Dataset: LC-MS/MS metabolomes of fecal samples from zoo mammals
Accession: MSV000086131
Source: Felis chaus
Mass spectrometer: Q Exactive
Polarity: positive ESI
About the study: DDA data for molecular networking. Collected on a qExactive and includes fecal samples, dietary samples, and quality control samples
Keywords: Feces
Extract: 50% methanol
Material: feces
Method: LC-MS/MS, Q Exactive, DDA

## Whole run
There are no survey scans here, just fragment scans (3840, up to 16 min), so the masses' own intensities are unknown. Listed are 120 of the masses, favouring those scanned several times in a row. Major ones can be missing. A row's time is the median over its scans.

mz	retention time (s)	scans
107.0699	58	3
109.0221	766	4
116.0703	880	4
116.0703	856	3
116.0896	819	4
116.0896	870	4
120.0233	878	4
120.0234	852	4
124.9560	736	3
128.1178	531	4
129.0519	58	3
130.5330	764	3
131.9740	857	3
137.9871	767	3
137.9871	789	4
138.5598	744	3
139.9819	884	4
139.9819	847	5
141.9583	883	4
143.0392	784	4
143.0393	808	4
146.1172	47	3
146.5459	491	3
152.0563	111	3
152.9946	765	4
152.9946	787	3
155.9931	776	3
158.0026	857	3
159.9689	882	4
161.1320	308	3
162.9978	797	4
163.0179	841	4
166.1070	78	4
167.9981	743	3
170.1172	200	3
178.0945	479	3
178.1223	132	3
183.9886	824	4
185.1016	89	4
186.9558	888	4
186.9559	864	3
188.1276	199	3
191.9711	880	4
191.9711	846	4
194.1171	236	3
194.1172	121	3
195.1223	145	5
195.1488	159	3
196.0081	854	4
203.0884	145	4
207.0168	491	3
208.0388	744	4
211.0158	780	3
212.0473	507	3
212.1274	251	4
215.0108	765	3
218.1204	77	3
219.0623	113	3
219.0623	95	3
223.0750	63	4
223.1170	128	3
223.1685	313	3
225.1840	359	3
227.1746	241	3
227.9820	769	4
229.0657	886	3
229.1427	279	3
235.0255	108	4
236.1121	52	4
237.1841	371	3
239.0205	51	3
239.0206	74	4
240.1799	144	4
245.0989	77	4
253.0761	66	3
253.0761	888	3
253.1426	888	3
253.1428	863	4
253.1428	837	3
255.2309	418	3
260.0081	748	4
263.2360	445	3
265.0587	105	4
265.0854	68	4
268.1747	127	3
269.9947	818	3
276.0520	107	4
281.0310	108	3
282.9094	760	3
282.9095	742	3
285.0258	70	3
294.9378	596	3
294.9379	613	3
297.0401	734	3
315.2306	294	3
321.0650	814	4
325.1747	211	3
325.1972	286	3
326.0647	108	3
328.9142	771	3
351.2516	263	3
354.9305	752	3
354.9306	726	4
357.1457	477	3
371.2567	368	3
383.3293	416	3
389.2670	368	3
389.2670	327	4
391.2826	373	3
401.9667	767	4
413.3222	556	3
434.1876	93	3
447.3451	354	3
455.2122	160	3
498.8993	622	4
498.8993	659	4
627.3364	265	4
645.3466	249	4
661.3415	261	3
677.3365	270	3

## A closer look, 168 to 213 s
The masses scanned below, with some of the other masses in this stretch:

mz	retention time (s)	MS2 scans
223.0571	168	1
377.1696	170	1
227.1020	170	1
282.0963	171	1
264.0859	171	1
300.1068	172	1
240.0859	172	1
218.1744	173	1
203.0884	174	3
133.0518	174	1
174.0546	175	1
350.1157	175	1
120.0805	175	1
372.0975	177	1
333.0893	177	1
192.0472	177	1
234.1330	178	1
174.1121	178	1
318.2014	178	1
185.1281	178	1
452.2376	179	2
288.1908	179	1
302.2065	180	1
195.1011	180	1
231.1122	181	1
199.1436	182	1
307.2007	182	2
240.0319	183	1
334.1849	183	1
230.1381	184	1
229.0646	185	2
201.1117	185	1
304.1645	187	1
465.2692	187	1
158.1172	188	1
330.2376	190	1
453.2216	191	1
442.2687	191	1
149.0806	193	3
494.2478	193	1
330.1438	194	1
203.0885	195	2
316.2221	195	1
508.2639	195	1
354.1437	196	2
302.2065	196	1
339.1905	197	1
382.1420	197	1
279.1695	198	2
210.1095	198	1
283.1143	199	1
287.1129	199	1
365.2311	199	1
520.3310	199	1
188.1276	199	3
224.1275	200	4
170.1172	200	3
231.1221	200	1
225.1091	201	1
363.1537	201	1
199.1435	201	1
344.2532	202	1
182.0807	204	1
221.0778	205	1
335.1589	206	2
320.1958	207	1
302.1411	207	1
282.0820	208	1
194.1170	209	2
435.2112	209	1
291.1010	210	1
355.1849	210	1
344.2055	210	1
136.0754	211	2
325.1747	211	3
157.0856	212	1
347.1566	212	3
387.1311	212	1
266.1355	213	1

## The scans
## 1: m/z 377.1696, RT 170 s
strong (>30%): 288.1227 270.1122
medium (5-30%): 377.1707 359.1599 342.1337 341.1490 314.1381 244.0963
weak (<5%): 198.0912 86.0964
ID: Best ion formula, uncertain: C19H25N2O6+.
Peaks:
- 377.1707: C19H25N2O6+ precursor
- 359.1599: C19H23N2O5+
- 342.1337: C19H20NO5+
- 341.1490: C19H21N2O4+
- 314.1381: C18H20NO4+
- 288.1227: C16H18NO4+
- 270.1122: C16H16NO3+
- 244.0963: C14H14NO3+

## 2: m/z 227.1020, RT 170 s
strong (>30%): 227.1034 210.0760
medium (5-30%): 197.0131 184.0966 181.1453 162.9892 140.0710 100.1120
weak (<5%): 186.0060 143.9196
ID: Tentatively Porphobilinogen, NCc1[nH]cc(CCC(=O)O)c1CC(=O)O (C10H14N2O4, [M+H]+).
Possible structures for C10H14N2O4 [M+H]+ (probability):
- Porphobilinogen, NCc1[nH]cc(CCC(=O)O)c1CC(=O)O (0.64)
- 5-amino-2-(furan-2-ylmethylamino)-5-oxopentanoic acid, NC(=O)CCC(NCc1ccco1)C(=O)O (0.03)
- not listed (0.33)
Peaks:
- 227.1034: C10H15N2O4+ precursor
- 210.0760: C10H12NO4+
- 184.0966: C9H14NO3+
- 140.0710: C7H10NO2+

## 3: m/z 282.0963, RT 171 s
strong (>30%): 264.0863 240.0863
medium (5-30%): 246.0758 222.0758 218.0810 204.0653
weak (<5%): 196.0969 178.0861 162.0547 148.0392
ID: Likely formula C13H15NO6 ([M+H]+, ion C13H16NO6+).
Peaks:
- 264.0863: C13H14NO5+
- 246.0758: C13H12NO4+
- 240.0863: C11H14NO5+
- 222.0758: C11H12NO4+
- 218.0810: C12H12NO3+
- 204.0653: C11H10NO3+

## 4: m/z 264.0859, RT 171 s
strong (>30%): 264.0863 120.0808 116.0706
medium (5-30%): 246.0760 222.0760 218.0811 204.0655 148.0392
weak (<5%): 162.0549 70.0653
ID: Comes out with scan 3, and the two masses fit one molecule, C13H15NO6, as [M+H]+ there and [M+H-H2O]+ here. So this ion is probably C13H14NO5+.
Peaks:
- 264.0863: C13H14NO5+ precursor
- 246.0760: C13H12NO4+
- 222.0760: C11H12NO4+
- 218.0811: C12H12NO3+
- 204.0655: C11H10NO3+
- 162.0549: C9H8NO2+
- 148.0392: C8H6NO2+
- 120.0808: C8H10N+
- 116.0706: C5H10NO2+
- 70.0653: C4H8N+

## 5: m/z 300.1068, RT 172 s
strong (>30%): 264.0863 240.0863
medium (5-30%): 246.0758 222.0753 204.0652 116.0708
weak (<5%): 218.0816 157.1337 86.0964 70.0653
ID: Likely formula C13H17NO7 ([M+H]+, ion C13H18NO7+).
Peaks:
- 264.0863: C13H14NO5+
- 246.0758: C13H12NO4+
- 240.0863: C11H14NO5+
- 222.0753: C11H12NO4+
- 218.0816: C12H12NO3+
- 204.0652: C11H10NO3+
- 116.0708: C5H10NO2+
- 86.0964: C5H12N+

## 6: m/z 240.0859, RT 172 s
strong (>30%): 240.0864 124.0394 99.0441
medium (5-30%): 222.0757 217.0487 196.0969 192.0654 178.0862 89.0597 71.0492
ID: Composition C11H14NO5+; not identified further.
Peaks:
- 240.0864: C11H14NO5+ precursor
- 222.0757: C11H12NO4+
- 196.0969: C10H14NO3+
- 192.0654: C10H10NO3+
- 178.0862: C10H12NO2+
- 124.0394: C6H6NO2+
- 99.0441: C5H7O2+
- 89.0597: C4H9O2+
- 71.0492: C4H7O+

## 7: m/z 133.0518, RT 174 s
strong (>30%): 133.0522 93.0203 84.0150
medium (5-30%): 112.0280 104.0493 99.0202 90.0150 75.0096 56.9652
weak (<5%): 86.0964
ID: Fragments with one fitting formula: 104.0493 C7H6N+. No confident formula. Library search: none.

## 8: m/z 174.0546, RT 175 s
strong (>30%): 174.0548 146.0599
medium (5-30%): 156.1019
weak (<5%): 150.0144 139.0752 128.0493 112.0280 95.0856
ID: Likely formula C10H7NO2 ([M+H]+, ion C10H8NO2+).
Possible structures for C10H7NO2 [M+H]+ (probability):
- 2-quinolinecarboxylic acid, O=C(O)c1ccc2ccccc2n1 (0.48)
- not listed (0.52)
Peaks:
- 174.0548: C10H8NO2+ precursor
- 146.0599: C9H8NO+

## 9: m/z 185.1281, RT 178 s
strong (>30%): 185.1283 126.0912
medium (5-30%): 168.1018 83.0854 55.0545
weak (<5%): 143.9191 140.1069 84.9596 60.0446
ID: Composition C9H17N2O2+; not identified further.
Peaks:
- 185.1283: C9H17N2O2+ precursor
- 168.1018: C9H14NO2+
- 126.0912: C7H12NO+
- 83.0854: C6H11+
- 55.0545: C4H7+

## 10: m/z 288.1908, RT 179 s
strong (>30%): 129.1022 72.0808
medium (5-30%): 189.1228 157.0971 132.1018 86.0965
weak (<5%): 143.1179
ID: Likely formula C13H25N3O4 ([M+H]+, ion C13H26N3O4+).
Possible structures for C13H25N3O4 [M+H]+ (probability):
- Gly-Val-Leu, CC(C)CC(NC(=O)C(NC(=O)CN)C(C)C)C(=O)O (0.32)
- Gly-Val-Ile, CCC(C)C(NC(=O)C(NC(=O)CN)C(C)C)C(=O)O (0.07)
- not listed (0.61)
Peaks:
- 189.1228: C8H17N2O3+
- 157.0971: C7H13N2O2+
- 132.1018: C6H14NO2+
- 129.1022: C6H13N2O+
- 86.0965: C5H12N+
- 72.0808: C4H10N+

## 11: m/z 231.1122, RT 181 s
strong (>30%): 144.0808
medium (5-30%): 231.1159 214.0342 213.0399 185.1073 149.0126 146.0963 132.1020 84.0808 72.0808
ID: Likely formula C13H14N2O2 ([M+H]+, ion C13H15N2O2+).
Possible structures for C13H14N2O2 [M+H]+ (probability):
- CC1(C(=O)O)NCCc2c1[nH]c1ccccc21 (0.08)
- CN1Cc2[nH]c3ccccc3c2CC1C(=O)O (0.05)
- Tetrahydroharman-3-carboxylic acid, CC1NC(C(=O)O)Cc2c1[nH]c1ccccc21 (0.05)
- not listed (0.82)
Peaks:
- 185.1073: C12H13N2+
- 146.0963: C10H12N+
- 144.0808: C10H10N+
- 84.0808: C5H10N+
- 72.0808: C4H10N+

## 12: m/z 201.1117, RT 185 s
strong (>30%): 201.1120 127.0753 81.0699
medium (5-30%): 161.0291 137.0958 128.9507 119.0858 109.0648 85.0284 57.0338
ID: Composition C10H17O4+; not identified further.
Peaks:
- 201.1120: C10H17O4+ precursor
- 137.0958: C9H13O+
- 127.0753: C7H11O2+
- 119.0858: C9H11+
- 109.0648: C7H9O+
- 85.0284: C4H5O2+
- 81.0699: C6H9+
- 57.0338: C3H5O+

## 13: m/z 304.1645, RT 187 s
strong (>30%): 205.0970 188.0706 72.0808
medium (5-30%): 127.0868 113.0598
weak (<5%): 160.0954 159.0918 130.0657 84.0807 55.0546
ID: [M+H]+, C16H21N3O3, CC(C)C(N)C(=O)NC(Cc1c[nH]c2ccccc12)C(=O)O, Val-trp [level 2]. Compound class: Carboxylic acids and derivatives.
Peaks:
- 205.0970: C11H13N2O2+ (piece *NC(Cc1c[nH]c2ccccc12)C(=O)O)
- 188.0706: C11H10NO2+ (piece *C(Cc1c[nH]c2ccccc12)C(=O)O)
- 159.0918: C10H11N2+ tryptophan immonium
- 130.0657: C9H8N+ indolylmethyl (quinolinium)
- 127.0868: C6H11N2O+
- 84.0807: C5H10N+
- 72.0808: C4H10N+ valine immonium
- 55.0546: C4H7+

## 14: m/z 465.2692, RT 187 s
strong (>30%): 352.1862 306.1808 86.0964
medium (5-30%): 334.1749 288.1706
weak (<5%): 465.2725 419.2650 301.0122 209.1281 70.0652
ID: Likely formula C23H36N4O6 ([M+H]+, ion C23H37N4O6+).
Peaks:
- 465.2725: C23H37N4O6+ precursor
- 352.1862: C17H26N3O5+
- 334.1749: C17H24N3O4+
- 306.1808: C16H24N3O3+
- 288.1706: C16H22N3O2+
- 86.0964: C5H12N+
- 70.0652: C4H8N+

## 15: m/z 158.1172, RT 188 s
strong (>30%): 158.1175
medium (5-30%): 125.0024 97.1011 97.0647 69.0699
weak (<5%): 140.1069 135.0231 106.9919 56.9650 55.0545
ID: Composition C8H16NO2+; not identified further.
Peaks:
- 158.1175: C8H16NO2+ precursor
- 140.1069: C8H14NO+
- 97.1011: C7H13+
- 97.0647: C6H9O+
- 69.0699: C5H9+
- 55.0545: C4H7+

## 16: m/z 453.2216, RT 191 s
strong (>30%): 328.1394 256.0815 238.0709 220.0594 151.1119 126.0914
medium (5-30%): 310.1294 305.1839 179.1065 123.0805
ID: Likely formula C22H32N2O8 ([M+H]+, ion C22H33N2O8+).
Peaks:
- 328.1394: C15H22NO7+
- 310.1294: C15H20NO6+
- 256.0815: C11H14NO6+
- 238.0709: C11H12NO5+
- 220.0594: C11H10NO4+
- 179.1065: C11H15O2+
- 151.1119: C10H15O+
- 126.0914: C7H12NO+
- 123.0805: C8H11O+

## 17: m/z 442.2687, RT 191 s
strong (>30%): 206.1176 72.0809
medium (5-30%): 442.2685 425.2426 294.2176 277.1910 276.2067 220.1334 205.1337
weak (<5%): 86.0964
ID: Likely formula C25H35N3O4 ([M+H]+, ion C25H36N3O4+). Likely class: Phenols.
Possible structures for C25H35N3O4 [M+H]+ (probability):
- NCCCCN(CCCNC(=O)CCc1ccc(O)cc1)C(=O)CCc1ccc(O)cc1 (in silico) (0.17)
- O=C(CCc1ccc(O)cc1)NCCCCNCCCNC(=O)CCc1ccc(O)cc1 (in silico) (0.03)
- not listed (0.80)
Peaks:
- 442.2685: C25H36N3O4+ precursor
- 425.2426: C25H33N2O4+
- 294.2176: C16H28N3O2+
- 277.1910: C16H25N2O2+
- 276.2067: C16H26N3O+
- 220.1334: C13H18NO2+
- 206.1176: C12H16NO2+
- 205.1337: C12H17N2O+
- 72.0809: C4H10N+

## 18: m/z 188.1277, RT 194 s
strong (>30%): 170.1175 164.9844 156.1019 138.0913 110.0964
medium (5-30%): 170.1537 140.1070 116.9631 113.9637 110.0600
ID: Likely formula C9H17NO3 ([M+H]+, ion C9H18NO3+).
Peaks:
- 170.1175: C9H16NO2+
- 156.1019: C8H14NO2+
- 140.1070: C8H14NO+
- 138.0913: C8H12NO+
- 110.0964: C7H12N+
- 110.0600: C6H8NO+

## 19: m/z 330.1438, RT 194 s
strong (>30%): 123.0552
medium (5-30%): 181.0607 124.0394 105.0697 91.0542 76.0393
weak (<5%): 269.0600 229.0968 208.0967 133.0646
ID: Composition C17H20N3O4+; not identified further.
Peaks:
- 181.0607: C8H9N2O3+
- 124.0394: C6H6NO2+
- 123.0552: C6H7N2O+
- 105.0697: C8H9+
- 91.0542: C7H7+
- 76.0393: C2H6NO2+

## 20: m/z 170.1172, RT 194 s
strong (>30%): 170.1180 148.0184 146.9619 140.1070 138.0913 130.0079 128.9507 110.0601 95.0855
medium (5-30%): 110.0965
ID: Composition C9H16NO2+; not identified further.
Peaks:
- 170.1180: C9H16NO2+ precursor
- 140.1070: C8H14NO+
- 138.0913: C8H12NO+
- 110.0965: C7H12N+
- 110.0601: C6H8NO+
- 95.0855: C7H11+

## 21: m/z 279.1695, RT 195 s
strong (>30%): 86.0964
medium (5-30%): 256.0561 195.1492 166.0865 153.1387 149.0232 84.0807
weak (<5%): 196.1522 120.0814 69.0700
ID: Likely formula C15H22N2O3 ([M+H]+, ion C15H23N2O3+). Likely class: Carboxylic acids and derivatives.
Possible structures for C15H22N2O3 [M+H]+ (probability):
- H-Ile-Phe, CCC(C)C(N)C(=O)NC(Cc1ccccc1)C(=O)O (0.17)
- H-Leu-Phe-OH, CC(C)CC(N)C(=O)NC(Cc1ccccc1)C(=O)O (0.06)
- not listed (0.77)
Peaks:
- 195.1492: C11H19N2O+
- 166.0865: C9H12NO2+
- 153.1387: C9H17N2+
- 149.0232: C8H5O3+
- 86.0964: C5H12N+
- 84.0807: C5H10N+

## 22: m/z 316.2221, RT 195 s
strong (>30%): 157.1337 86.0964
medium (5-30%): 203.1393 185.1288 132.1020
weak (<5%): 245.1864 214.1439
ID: Likely formula C15H29N3O4 ([M+H]+, ion C15H30N3O4+).
Possible structures for C15H29N3O4 [M+H]+ (probability):
- Ala-Ile-Ile, CCC(C)C(NC(=O)C(NC(=O)C(C)N)C(C)CC)C(=O)O (0.08)
- Ala-Ile-Leu, CCC(C)C(NC(=O)C(C)N)C(=O)NC(CC(C)C)C(=O)O (0.06)
- Ala-Leu-Ile, CCC(C)C(NC(=O)C(CC(C)C)NC(=O)C(C)N)C(=O)O (0.05)
- Ala-Leu-Leu, CC(C)CC(NC(=O)C(CC(C)C)NC(=O)C(C)N)C(=O)O (0.03)
- not listed (0.78)
Peaks:
- 203.1393: C9H19N2O3+
- 185.1288: C9H17N2O2+
- 157.1337: C8H17N2O+
- 132.1020: C6H14NO2+
- 86.0964: C5H12N+

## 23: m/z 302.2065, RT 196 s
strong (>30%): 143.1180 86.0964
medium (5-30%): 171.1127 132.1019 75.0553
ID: Likely formula C14H27N3O4 ([M+H]+, ion C14H28N3O4+).
Possible structures for C14H27N3O4 [M+H]+ (probability):
- Gly-Ile-Ile, CCC(C)C(NC(=O)C(NC(=O)CN)C(C)CC)C(=O)O (0.17)
- Gly-Leu-Ile, CCC(C)C(NC(=O)C(CC(C)C)NC(=O)CN)C(=O)O (0.05)
- Gly-Ile-Leu, CCC(C)C(NC(=O)CN)C(=O)NC(CC(C)C)C(=O)O (0.04)
- not listed (0.74)
Peaks:
- 171.1127: C8H15N2O2+
- 143.1180: C7H15N2O+
- 132.1019: C6H14NO2+
- 86.0964: C5H12N+
- 75.0553: C2H7N2O+

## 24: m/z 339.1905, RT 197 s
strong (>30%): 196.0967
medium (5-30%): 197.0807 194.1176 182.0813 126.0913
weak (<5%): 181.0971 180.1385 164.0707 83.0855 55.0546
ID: Formula only (level 4): C17H26N2O5, [M+H]+.
Peaks:
- 197.0807: C10H13O4+
- 196.0967: C10H14NO3+
- 194.1176: C11H16NO2+
- 182.0813: C9H12NO3+
- 181.0971: C9H13N2O2+
- 126.0913: C7H12NO+

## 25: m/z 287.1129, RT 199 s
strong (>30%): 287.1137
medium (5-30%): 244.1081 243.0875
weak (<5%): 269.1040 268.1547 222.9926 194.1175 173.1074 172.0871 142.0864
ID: Tentatively 10-(2-hydroxyethyl)-7,8-dimethylbenzo[g]pteridine-2,4-dione, Cc1cc2nc3c(=O)[nH]c(=O)nc-3n(CCO)c2cc1C (C14H14N4O3, [M+H]+).
Possible structures for C14H14N4O3 [M+H]+ (probability):
- 10-(2-hydroxyethyl)-7,8-dimethylbenzo[g]pteridine-2,4-dione, Cc1cc2nc3c(=O)[nH]c(=O)nc-3n(CCO)c2cc1C (0.62)
- not listed (0.38)
Peaks:
- 287.1137: C14H15N4O3+ precursor
- 269.1040: C14H13N4O2+
- 244.1081: C13H14N3O2+
- 243.0875: C12H11N4O2+
- 173.1074: C11H13N2+
- 172.0871: C10H10N3+

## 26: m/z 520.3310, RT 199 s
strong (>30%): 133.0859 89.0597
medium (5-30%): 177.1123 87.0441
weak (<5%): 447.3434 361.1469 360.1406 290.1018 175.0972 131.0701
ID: undecaethylene glycol, C22H46O12, [M+NH4]+, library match (level 2). SMILES O(CCOCCOCCOCCOCCO)CCOCCOCCOCCOCCOCCO.
Peaks:
- 177.1123: C8H17O4+ (piece *CCOCCOCCOCCO)
- 175.0972: C8H15O4+
- 133.0859: C6H13O3+ (piece *CCOCCOCCO)
- 131.0701: C6H11O3+
- 89.0597: C4H9O2+ (piece *CCOCCO)
- 87.0441: C4H7O2+

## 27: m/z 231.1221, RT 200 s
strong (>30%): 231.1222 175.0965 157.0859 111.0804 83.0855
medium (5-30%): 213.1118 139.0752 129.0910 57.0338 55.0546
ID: Composition C11H19O5+; not identified further.
Possible structures for C11H18O5 [M+H]+ (probability):
- 8-(oxiran-2-ylmethoxy)-8-oxooctanoic acid, O=C(O)CCCCCCC(=O)OCC1CO1 (0.24)
- O=C1CCCCCCC(=O)OC(CO)CO1 (in silico) (0.03)
- not listed (0.73)
Peaks:
- 231.1222: C11H19O5+ precursor
- 213.1118: C11H17O4+
- 175.0965: C8H15O4+
- 157.0859: C8H13O3+
- 139.0752: C8H11O2+
- 129.0910: C7H13O2+
- 111.0804: C7H11O+
- 83.0855: C6H11+
- 57.0338: C3H5O+
- 55.0546: C4H7+

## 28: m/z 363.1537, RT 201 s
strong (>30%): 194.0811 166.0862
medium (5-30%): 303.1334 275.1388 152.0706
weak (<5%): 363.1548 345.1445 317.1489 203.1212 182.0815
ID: Best ion formula, uncertain: C18H23N2O6+.
Peaks:
- 363.1548: C18H23N2O6+ precursor
- 345.1445: C18H21N2O5+
- 303.1334: C16H19N2O4+
- 275.1388: C15H19N2O3+
- 194.0811: C10H12NO3+
- 166.0862: C9H12NO2+
- 152.0706: C8H10NO2+

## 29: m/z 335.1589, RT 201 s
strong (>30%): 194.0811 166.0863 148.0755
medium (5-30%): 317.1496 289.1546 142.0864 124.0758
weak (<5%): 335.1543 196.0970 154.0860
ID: Composition C17H23N2O5+; not identified further.
Peaks:
- 317.1496: C17H21N2O4+
- 289.1546: C16H21N2O3+
- 194.0811: C10H12NO3+
- 166.0863: C9H12NO2+
- 148.0755: C9H10NO+
- 142.0864: C7H12NO2+
- 124.0758: C7H10NO+

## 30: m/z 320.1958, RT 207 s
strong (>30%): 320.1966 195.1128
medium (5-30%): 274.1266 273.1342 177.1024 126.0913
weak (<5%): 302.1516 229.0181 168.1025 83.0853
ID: Formula candidates: C17H26N3O3+ 0.84. If right, neutral C17H25N3O3, [M+H]+. Assuming C17H26N3O3+: fragments: 195.1128 C10H15N2O2+, 177.1024 C10H13N2O+, 126.0913 C7H12NO+. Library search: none.

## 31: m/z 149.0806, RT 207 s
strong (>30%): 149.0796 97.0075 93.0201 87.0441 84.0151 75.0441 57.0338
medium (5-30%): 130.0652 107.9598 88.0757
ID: The ion at 75.0441 would be the monomer if this is a proton-bound dimer. Fragments with one fitting formula: 88.0757 C4H10NO+, 87.0441 C4H7O2+, 75.0441 C3H7O2+, 57.0338 C3H5O+. No confident formula. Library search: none.

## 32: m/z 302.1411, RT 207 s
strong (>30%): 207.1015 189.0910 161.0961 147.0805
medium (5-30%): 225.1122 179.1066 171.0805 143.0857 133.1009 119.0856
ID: Likely formula C14H20O4S ([M+NH4]+, ion C14H24NO4S+).
Peaks:
- 225.1122: C12H17O4+
- 207.1015: C12H15O3+
- 189.0910: C12H13O2+
- 179.1066: C11H15O2+
- 171.0805: C12H11O+
- 161.0961: C11H13O+
- 147.0805: C10H11O+
- 143.0857: C11H11+
- 133.1009: C10H13+
- 119.0856: C9H11+

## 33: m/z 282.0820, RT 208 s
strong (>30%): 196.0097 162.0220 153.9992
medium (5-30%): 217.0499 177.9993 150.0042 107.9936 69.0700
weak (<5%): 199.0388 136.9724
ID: Formula candidates: C10H20NO4S2+ 0.78. If right, neutral C10H19NO4S2, [M+H]+. Assuming C10H20NO4S2+: fragment formulas: 196.0097 C5H10NO3S2+, 177.9993 C5H8NO2S2+, 162.0220 C5H8NO3S+, 153.9992 C3H8NO2S2+, 150.0042 C4H8NOS2+, 136.9724 C3H5O2S2+, 107.9936 C2H6NS2+, 69.0700 C5H9+. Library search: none.

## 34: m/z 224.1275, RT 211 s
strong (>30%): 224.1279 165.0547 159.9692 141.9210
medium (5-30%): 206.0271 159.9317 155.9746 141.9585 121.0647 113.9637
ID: Composition C12H18NO3+; not identified further. A better scan would help confirm this.

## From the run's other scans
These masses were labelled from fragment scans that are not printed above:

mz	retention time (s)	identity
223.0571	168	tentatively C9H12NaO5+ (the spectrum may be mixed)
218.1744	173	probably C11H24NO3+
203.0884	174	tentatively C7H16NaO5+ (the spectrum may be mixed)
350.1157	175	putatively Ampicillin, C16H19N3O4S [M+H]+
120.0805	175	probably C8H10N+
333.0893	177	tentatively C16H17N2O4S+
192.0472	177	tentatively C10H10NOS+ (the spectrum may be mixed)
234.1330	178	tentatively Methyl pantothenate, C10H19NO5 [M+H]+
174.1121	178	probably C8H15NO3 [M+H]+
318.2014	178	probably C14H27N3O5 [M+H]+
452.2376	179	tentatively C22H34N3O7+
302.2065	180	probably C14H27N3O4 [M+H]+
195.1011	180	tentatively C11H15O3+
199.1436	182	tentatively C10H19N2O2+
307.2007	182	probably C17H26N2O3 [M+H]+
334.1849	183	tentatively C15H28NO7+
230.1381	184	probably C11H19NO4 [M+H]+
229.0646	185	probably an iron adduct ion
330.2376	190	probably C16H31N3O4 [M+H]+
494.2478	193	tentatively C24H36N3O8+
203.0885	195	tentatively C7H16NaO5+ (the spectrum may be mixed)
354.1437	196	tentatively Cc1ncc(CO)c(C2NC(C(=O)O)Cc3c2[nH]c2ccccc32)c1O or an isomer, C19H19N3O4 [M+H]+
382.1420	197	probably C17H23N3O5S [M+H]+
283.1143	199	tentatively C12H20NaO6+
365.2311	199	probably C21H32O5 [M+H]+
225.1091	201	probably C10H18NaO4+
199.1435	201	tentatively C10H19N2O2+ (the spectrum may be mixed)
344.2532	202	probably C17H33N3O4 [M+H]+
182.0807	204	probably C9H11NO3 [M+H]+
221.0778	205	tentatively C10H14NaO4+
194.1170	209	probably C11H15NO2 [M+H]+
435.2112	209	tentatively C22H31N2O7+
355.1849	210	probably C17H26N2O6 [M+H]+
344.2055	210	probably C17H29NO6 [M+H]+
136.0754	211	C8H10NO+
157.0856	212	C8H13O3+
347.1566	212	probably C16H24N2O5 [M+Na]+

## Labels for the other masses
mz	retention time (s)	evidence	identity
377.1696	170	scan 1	tentatively C19H25N2O6+
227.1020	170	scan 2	tentatively Porphobilinogen, C10H14N2O4 [M+H]+
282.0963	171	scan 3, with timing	probably [M+H-H2O]+ of the molecule that gives 300.1068 (C13H17NO7)
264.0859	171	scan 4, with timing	probably [M+H-2H2O]+ of the molecule that gives 300.1068 (C13H17NO7)
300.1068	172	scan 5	probably C13H17NO7 [M+H]+
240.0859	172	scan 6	C11H14NO5+
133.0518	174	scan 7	unassigned
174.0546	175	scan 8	probably C10H7NO2 [M+H]+
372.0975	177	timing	probably [M+Na]+ of the molecule that gives 350.1157 (putatively Ampicillin)
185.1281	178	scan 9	C9H17N2O2+
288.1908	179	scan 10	probably C13H25N3O4 [M+H]+
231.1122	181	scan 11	probably C13H14N2O2 [M+H]+
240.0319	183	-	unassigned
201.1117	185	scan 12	C10H17O4+
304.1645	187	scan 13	putatively Val-trp, C16H21N3O3 [M+H]+
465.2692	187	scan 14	probably C23H36N4O6 [M+H]+
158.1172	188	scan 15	C8H16NO2+
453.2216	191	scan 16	probably C22H32N2O8 [M+H]+
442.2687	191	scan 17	probably C25H35N3O4 [M+H]+
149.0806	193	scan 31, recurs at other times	unassigned (perhaps background, or a peak's tail)
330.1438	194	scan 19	C17H20N3O4+
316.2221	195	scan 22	probably C15H29N3O4 [M+H]+
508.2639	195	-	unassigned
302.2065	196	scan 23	probably C14H27N3O4 [M+H]+
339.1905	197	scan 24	probably C17H26N2O5 [M+H]+
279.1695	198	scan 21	probably C15H22N2O3 [M+H]+
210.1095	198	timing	probably [M+Na]+ of the molecule that gives 188.1276 (C9H17NO3)
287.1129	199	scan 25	tentatively 10-(2-hydroxyethyl)-7,8-dimethylbenzo[g]pteridine-2,4-dione, C14H14N4O3 [M+H]+
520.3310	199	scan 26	putatively undecaethylene glycol, C22H46O12 [M+NH4]+, usually a lab contaminant
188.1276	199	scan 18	probably C9H17NO3 [M+H]+
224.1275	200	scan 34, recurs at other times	probably C12H18NO3+ (perhaps background, or a peak's tail)
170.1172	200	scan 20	C9H16NO2+
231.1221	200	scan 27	C11H19O5+
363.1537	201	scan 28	tentatively C18H23N2O6+
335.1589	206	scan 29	C17H23N2O5+
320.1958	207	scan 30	unassigned
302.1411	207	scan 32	probably C14H20O4S [M+NH4]+
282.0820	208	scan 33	unassigned
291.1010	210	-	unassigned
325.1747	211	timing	probably [M+H]+ of the molecule that gives 347.1566 (C16H24N2O5)
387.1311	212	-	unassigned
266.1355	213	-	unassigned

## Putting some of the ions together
- At 172 s, 3 masses probably come from one molecule, C13H17NO7: 300.1068 [M+H]+, 282.0963 [M+H-H2O]+ and 264.0859 [M+H-2H2O]+.
- At 175 s, 2 masses probably come from one molecule, putatively Ampicillin (C16H19N3O4S): 350.1157 [M+H]+ and 372.0975 [M+Na]+.
- At 199 s, 2 masses probably come from one molecule, C9H17NO3: 188.1276 [M+H]+ and 210.1095 [M+Na]+.
- At 212 s, 2 masses probably come from one molecule, C16H24N2O5: 347.1566 [M+Na]+ and 325.1747 [M+H]+.